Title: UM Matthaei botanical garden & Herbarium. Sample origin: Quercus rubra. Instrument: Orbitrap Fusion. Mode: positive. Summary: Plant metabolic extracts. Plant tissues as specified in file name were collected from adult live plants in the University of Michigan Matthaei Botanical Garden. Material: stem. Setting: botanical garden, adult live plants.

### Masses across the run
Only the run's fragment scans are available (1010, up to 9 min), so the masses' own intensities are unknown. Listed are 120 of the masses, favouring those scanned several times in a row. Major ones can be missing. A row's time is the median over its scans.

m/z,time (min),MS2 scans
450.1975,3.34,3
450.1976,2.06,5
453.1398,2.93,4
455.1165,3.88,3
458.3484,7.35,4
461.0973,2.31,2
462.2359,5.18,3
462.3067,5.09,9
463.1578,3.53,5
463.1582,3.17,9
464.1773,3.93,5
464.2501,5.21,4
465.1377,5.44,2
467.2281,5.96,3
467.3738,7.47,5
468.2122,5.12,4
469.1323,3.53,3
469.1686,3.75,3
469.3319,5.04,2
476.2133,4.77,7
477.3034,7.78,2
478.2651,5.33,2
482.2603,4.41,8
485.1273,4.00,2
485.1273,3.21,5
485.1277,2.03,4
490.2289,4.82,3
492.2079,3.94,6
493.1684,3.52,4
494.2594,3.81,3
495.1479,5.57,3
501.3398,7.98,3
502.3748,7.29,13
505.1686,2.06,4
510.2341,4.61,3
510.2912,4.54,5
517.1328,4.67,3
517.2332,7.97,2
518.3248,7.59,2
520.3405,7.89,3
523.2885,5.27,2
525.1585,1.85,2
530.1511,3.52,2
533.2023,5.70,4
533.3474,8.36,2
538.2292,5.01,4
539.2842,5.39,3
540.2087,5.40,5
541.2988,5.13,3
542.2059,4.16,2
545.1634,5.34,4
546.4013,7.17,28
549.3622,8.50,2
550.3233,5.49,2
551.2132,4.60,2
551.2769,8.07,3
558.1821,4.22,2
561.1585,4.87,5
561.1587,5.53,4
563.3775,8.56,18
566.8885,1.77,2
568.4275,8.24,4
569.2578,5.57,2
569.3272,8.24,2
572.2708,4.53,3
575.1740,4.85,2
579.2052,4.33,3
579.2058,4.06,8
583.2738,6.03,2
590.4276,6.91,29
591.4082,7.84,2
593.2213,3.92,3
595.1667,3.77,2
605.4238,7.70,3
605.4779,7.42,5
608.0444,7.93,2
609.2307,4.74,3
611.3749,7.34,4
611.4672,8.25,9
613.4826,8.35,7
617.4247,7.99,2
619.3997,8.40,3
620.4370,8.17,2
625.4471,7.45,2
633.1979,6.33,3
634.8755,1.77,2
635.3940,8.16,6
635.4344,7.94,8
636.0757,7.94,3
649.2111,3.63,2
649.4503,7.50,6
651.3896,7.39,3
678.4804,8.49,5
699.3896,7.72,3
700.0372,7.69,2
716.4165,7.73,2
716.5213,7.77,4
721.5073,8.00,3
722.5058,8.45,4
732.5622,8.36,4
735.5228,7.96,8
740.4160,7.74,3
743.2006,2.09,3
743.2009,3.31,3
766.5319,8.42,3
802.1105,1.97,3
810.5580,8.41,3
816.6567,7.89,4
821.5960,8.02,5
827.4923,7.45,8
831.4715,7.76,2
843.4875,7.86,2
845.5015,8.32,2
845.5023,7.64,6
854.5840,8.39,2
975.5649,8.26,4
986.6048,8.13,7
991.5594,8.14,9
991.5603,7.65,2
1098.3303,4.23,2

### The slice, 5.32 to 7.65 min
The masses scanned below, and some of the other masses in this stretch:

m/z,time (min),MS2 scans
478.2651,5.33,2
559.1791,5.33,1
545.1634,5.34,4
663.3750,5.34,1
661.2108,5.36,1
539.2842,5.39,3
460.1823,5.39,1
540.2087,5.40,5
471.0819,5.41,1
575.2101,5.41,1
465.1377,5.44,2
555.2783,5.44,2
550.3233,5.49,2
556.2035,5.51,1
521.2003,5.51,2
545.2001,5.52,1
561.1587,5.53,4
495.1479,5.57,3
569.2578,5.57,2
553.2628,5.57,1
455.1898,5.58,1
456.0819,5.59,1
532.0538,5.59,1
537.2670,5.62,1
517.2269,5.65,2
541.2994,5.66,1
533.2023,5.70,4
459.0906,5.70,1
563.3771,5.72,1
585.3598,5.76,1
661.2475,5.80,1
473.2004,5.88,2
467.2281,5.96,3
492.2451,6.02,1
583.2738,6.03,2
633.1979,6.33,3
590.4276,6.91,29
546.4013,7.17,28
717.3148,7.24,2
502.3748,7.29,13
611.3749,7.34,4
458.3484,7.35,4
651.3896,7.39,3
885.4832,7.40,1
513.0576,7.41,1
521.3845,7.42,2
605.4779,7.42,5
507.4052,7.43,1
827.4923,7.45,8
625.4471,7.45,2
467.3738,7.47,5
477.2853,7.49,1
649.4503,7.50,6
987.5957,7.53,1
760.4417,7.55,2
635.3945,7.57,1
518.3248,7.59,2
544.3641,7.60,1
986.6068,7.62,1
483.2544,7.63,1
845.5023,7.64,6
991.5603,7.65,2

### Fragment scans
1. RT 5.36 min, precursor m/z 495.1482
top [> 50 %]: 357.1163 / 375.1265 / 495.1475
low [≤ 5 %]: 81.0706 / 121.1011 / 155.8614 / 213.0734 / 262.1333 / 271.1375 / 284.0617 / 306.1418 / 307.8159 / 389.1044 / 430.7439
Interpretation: Ion C21H28NaO12+, likely [M+Na]+ of C21H28O12; structure open. This scan alone may not settle the call. Confidence 0.79.

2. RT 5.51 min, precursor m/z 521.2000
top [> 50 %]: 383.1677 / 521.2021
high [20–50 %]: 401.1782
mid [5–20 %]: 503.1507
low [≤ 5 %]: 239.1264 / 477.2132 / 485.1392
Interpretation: Tentative composition C26H33O11+. This scan alone may not settle the call.

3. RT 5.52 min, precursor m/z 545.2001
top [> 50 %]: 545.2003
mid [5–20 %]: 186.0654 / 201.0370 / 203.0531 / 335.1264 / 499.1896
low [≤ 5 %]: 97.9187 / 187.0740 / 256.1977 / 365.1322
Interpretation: Ion C26H34NaO11+, likely [M+Na]+ of C26H34O11; structure open. Confidence 0.91.

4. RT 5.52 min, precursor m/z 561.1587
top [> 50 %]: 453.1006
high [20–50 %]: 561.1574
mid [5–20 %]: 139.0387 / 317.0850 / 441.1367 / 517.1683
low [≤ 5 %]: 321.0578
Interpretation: Ion C25H30NaO13+, likely [M+Na]+ of C25H30O13; structure open. Confidence 0.97.

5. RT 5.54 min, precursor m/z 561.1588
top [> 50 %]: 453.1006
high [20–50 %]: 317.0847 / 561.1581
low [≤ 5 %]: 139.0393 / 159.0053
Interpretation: Ion C25H30NaO13+, likely [M+Na]+ of C25H30O13; structure open. Confidence 1.00.

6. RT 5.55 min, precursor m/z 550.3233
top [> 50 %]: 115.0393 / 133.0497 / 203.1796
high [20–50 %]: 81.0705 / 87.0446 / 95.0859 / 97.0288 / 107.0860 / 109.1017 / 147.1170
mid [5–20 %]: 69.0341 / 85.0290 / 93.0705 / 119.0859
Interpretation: Ion C26H48NO11+, likely [M+NH4]+ of C26H44O11; structure open. Confidence 0.99.

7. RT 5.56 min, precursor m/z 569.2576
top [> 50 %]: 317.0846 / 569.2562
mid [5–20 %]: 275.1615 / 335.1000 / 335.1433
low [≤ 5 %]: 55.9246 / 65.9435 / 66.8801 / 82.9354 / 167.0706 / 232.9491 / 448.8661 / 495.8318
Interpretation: The ion is C26H42NaO12+. This scan alone may not settle the call. Confidence 0.96.

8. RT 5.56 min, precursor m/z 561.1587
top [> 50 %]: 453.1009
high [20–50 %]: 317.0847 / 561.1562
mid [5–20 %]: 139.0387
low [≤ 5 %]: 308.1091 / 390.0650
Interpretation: Ion C25H30NaO13+, likely [M+Na]+ of C25H30O13; structure open. Confidence 0.99.

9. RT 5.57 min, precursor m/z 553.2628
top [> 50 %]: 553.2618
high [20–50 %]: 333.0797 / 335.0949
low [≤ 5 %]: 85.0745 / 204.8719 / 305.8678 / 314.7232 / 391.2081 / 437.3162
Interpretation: Tentative composition C26H42NaO11+. Confidence 0.89.

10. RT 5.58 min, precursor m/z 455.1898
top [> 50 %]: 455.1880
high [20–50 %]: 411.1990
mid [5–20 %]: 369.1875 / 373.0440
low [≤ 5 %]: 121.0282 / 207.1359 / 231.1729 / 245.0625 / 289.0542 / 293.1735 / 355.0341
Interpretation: Losses from the precursor: CO2 to 411.1990. Ion C20H32NaO10+, likely [M+Na]+ of C20H32O10; structure open. Confidence 0.78.

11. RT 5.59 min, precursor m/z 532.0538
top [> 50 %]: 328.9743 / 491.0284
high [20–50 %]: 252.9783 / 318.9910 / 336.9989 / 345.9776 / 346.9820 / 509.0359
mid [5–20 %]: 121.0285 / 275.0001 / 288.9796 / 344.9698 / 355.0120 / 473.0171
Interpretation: Losses from the precursor: C8H13NO5 to 328.9743. No confident formula. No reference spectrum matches.

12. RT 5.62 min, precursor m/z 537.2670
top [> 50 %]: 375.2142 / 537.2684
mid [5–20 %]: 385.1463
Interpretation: The ion is C26H42NaO10+. Confidence 0.95.
Chance of each structure for C26H42O10 [M+Na]+:
- 0.14 CC12CCC3C(CC(O)C4C(C)(C(=O)O)CCCC34C)(C1)OC2COC1OC(CO)C(O)C(O)C1O
- 0.04 CC12CCC(O)C(C)(C(=O)OC3OC(CO)C(O)C(O)C3O)C1CCC13CC(CCC12)C(O)(CO)C3
- 0.82 none of these

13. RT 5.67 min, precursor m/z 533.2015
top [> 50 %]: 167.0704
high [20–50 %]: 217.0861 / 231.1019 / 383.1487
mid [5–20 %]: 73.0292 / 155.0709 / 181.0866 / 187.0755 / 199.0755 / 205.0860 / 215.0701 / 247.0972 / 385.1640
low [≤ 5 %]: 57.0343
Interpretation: The ion is C27H33O11+. Confidence 0.99.

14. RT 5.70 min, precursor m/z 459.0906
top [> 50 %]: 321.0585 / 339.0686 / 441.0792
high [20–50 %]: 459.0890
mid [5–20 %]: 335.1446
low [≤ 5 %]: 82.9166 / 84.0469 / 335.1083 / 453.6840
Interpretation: Ion C20H20NaO11+, likely [M+Na]+ of C20H20O11; structure open. Confidence 0.98.

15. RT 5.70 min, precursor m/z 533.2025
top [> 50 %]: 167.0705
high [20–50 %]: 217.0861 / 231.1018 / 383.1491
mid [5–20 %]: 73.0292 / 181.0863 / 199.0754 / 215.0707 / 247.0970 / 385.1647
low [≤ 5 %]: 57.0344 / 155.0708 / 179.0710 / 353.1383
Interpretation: The ion is C27H33O11+. Confidence 0.99.

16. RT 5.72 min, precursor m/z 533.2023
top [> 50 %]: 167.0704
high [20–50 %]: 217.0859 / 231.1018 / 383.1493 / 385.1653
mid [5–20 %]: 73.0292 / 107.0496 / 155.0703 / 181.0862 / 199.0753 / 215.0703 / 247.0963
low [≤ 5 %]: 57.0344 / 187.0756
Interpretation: The ion is C27H33O11+. Confidence 0.99.

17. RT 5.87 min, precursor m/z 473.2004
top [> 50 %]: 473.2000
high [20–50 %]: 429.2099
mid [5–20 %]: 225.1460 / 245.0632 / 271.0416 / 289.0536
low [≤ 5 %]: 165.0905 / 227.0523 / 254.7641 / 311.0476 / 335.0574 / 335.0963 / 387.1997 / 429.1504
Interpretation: Ion C20H34NaO11+, likely [M+Na]+ of C20H34O11; structure open. Confidence 0.98.

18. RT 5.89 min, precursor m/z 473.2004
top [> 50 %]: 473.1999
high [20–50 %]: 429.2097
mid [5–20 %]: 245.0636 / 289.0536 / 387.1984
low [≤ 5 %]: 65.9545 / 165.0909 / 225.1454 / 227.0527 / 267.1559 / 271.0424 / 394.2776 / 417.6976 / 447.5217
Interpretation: Ion C20H34NaO11+, likely [M+Na]+ of C20H34O11; structure open. Confidence 0.98.

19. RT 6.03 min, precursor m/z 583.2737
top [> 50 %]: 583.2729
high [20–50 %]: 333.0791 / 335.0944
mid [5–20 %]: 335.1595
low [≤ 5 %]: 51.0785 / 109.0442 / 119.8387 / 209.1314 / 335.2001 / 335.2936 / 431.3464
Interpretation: Tentative composition C27H44NaO12+. Confidence 0.56.
Chance of each structure for C27H44O12 [M+Na]+:
- 0.20 Cc1ccc(C(C)C(C)CC(OC2OC(CO)C(O)C(O)C2OC2OCC(O)C(O)C2O)C(C)(C)O)cc1O
- 0.80 none of these

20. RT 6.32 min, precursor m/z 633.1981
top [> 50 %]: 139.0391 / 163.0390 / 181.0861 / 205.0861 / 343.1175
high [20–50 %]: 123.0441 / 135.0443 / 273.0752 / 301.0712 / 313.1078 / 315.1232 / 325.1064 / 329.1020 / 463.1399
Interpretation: Ion C34H33O12+, likely [M+H]+ of C34H32O12; structure open. Confidence 0.95.

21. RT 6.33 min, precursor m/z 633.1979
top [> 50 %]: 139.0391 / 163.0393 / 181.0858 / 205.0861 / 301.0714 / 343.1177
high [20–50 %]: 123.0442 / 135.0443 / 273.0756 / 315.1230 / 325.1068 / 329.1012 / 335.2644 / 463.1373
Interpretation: Ion C34H33O12+, likely [M+H]+ of C34H32O12; structure open. Confidence 0.95.

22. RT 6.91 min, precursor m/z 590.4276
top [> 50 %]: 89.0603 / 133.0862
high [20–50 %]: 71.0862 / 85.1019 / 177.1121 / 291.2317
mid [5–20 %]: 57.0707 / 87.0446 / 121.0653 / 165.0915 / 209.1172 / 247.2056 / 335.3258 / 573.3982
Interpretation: [M+NH4]+ of C31H56O9; a weak lead is CCCCCCCCCc1ccc(OCCOCCOCCOCCOCCOCCOCCOCCO)cc1 or something close to it. Confidence 0.52.
Chance of each structure for C31H56O9 [M+NH4]+:
- 0.42 CCCCCCCCCc1ccc(OCCOCCOCCOCCOCCOCCOCCOCCO)cc1
- 0.07 CCCCCCC(C)(C)c1ccc(OCCOCCOCCOCCOCCOCCOCCOCCO)cc1
- 0.03 CCC(C)CCC(CC)c1ccc(OCCOCCOCCOCCOCCOCCOCCOCCO)cc1
- 0.48 none of these

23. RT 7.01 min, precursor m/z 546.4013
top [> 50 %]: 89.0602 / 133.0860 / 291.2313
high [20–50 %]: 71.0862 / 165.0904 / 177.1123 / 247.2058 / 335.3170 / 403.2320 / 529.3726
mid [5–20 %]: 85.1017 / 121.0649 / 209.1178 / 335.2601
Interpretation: The ion is C29H56NO8+. Confidence 1.00. Likely class: Benzene and substituted derivatives.

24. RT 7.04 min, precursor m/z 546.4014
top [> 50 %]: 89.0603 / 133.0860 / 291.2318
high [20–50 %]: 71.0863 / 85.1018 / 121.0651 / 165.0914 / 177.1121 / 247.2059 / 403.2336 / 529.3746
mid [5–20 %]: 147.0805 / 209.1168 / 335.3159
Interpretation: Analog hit: Nonoxynol-9 | CCCCCCCCCc1ccc(OCCOCCOCCOCCOCCOCCOCCOCCOCCO)cc1 | [M+NH4]+ | delta -88.0524 | -C4H8O2. Formula C29H52O8, [M+NH4]+. The link is tentative.

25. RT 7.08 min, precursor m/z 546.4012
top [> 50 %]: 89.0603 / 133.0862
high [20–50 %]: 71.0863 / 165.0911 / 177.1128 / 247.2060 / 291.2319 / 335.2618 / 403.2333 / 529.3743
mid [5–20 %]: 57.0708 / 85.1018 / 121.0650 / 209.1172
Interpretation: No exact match. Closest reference: Nonoxynol-9, CCCCCCCCCc1ccc(OCCOCCOCCOCCOCCOCCOCCOCCOCCO)cc1 ([M+NH4]+ 634.4525), shifted by -88.0524 (-C4H8O2). Likely C29H52O8, observed as [M+NH4]+. The link is tentative.

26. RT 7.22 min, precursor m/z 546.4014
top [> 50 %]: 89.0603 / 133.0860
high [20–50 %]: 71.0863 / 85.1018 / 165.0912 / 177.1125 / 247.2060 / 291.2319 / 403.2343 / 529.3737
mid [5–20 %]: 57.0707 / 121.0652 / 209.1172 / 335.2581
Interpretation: Losses from the precursor: NH3 to 529.3737. [M+NH4]+ of C29H52O8; a weak lead is CCCCCCCCCc1ccc(OCCOCCOCCOCCOCCOCCOCCO)cc1 or something close to it. Confidence 0.52.
Chance of each structure for C29H52O8 [M+NH4]+:
- 0.22 CCCCCCCCCc1ccc(OCCOCCOCCOCCOCCOCCOCCO)cc1
- 0.18 CCCCCCC(C)(C)c1ccc(OCCOCCOCCOCCOCCOCCOCCO)cc1
- 0.60 none of these

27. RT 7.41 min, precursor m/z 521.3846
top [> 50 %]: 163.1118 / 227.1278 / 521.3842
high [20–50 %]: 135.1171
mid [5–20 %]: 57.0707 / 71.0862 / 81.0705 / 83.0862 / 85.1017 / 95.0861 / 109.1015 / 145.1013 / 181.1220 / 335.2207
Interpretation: Tentative composition C31H53O6+. Confidence 0.81.

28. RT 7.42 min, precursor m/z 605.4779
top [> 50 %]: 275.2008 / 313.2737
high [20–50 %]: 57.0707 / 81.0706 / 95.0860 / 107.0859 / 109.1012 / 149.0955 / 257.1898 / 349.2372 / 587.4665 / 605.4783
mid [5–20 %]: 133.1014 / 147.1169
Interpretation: The ion is C37H65O6+. Confidence 0.94.

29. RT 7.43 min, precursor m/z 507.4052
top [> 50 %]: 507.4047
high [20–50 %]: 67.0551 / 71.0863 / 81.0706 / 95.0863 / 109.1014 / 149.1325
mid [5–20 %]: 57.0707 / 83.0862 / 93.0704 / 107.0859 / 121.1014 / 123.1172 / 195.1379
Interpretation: Tentative composition C31H55O5+.

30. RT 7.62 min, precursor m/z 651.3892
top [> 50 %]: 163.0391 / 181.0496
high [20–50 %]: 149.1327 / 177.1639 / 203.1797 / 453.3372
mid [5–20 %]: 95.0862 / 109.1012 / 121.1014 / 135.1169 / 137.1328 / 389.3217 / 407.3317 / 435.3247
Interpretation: Ion C39H55O8+, likely [M+H]+ of C39H54O8; structure open. Confidence 0.94.

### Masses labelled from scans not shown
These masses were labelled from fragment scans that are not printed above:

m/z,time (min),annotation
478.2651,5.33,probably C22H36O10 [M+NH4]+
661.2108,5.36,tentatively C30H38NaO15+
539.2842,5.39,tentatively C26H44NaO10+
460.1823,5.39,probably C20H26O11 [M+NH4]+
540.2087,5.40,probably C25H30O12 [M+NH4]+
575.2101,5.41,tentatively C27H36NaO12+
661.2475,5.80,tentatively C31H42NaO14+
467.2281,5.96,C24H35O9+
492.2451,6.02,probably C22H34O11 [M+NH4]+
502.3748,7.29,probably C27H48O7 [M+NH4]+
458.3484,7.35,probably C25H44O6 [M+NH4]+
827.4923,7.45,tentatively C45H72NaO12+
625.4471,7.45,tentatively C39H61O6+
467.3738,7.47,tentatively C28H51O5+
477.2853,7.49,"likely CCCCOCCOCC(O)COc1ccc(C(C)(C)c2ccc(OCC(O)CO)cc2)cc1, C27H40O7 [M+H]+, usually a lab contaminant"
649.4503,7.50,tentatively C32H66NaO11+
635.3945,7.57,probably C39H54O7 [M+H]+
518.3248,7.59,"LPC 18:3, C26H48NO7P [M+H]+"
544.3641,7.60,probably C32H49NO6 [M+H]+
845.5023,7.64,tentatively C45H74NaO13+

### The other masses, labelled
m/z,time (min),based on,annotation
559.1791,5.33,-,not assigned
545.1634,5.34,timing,probably [M+Na]+ of the molecule that gives 540.2087 (C25H30O12)
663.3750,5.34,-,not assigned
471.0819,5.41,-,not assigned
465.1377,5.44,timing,probably [M+Na]+ of the molecule that gives 460.1823 (C20H26O11)
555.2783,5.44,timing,probably [M+Na]+ of the molecule that gives 550.3233 (C26H44O11)
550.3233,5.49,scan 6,probably C26H44O11 [M+NH4]+
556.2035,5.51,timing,probably [M+NH4]+ of the molecule that gives 561.1587 (C25H30O13)
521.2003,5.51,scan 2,tentatively C26H33O11+
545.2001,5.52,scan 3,probably C26H34O11 [M+Na]+
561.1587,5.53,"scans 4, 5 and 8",probably C25H30O13 [M+Na]+
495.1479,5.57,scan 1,probably C21H28O12 [M+Na]+
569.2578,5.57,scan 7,probably C26H42NaO12+
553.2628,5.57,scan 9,tentatively C26H42NaO11+
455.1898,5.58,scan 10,probably C20H32O10 [M+Na]+
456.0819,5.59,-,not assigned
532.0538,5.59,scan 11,not assigned
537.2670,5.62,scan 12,C26H42NaO10+
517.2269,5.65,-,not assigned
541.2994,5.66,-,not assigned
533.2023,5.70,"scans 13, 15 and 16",C27H33O11+
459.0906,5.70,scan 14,probably C20H20O11 [M+Na]+
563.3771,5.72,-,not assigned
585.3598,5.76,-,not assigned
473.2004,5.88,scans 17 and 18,probably C20H34O11 [M+Na]+
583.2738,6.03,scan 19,tentatively C27H44NaO12+
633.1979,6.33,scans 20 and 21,probably C34H32O12 [M+H]+
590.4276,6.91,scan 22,"tentatively CCCCCCCCCc1ccc(OCCOCCOCCOCCOCCOCCOCCOCCO)cc1 or an isomer, C31H56O9 [M+NH4]+, usually a lab contaminant"
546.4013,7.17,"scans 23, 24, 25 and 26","tentatively CCCCCCCCCc1ccc(OCCOCCOCCOCCOCCOCCOCCO)cc1 or an isomer, C29H52O8 [M+NH4]+, usually a lab contaminant"
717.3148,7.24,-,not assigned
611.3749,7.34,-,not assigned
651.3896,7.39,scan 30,probably C39H54O8 [M+H]+
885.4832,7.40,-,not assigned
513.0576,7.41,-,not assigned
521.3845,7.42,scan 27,tentatively C31H53O6+
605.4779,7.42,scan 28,C37H65O6+
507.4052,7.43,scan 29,tentatively C31H55O5+
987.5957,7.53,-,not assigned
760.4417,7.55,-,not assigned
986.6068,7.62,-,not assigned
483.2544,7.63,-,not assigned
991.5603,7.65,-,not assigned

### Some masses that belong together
- At 5.39 min, 2 masses probably come from one molecule, C20H26O11: 460.1823 [M+NH4]+ and 465.1377 [M+Na]+.
- At 5.40 min, 2 masses probably come from one molecule, C25H30O12: 540.2087 [M+NH4]+ and 545.1634 [M+Na]+.
- At 5.49 min, 2 masses probably come from one molecule, C26H44O11: 550.3233 [M+NH4]+ and 555.2783 [M+Na]+.
- At 5.53 min, 2 masses probably come from one molecule, C25H30O13: 561.1587 [M+Na]+ and 556.2035 [M+NH4]+.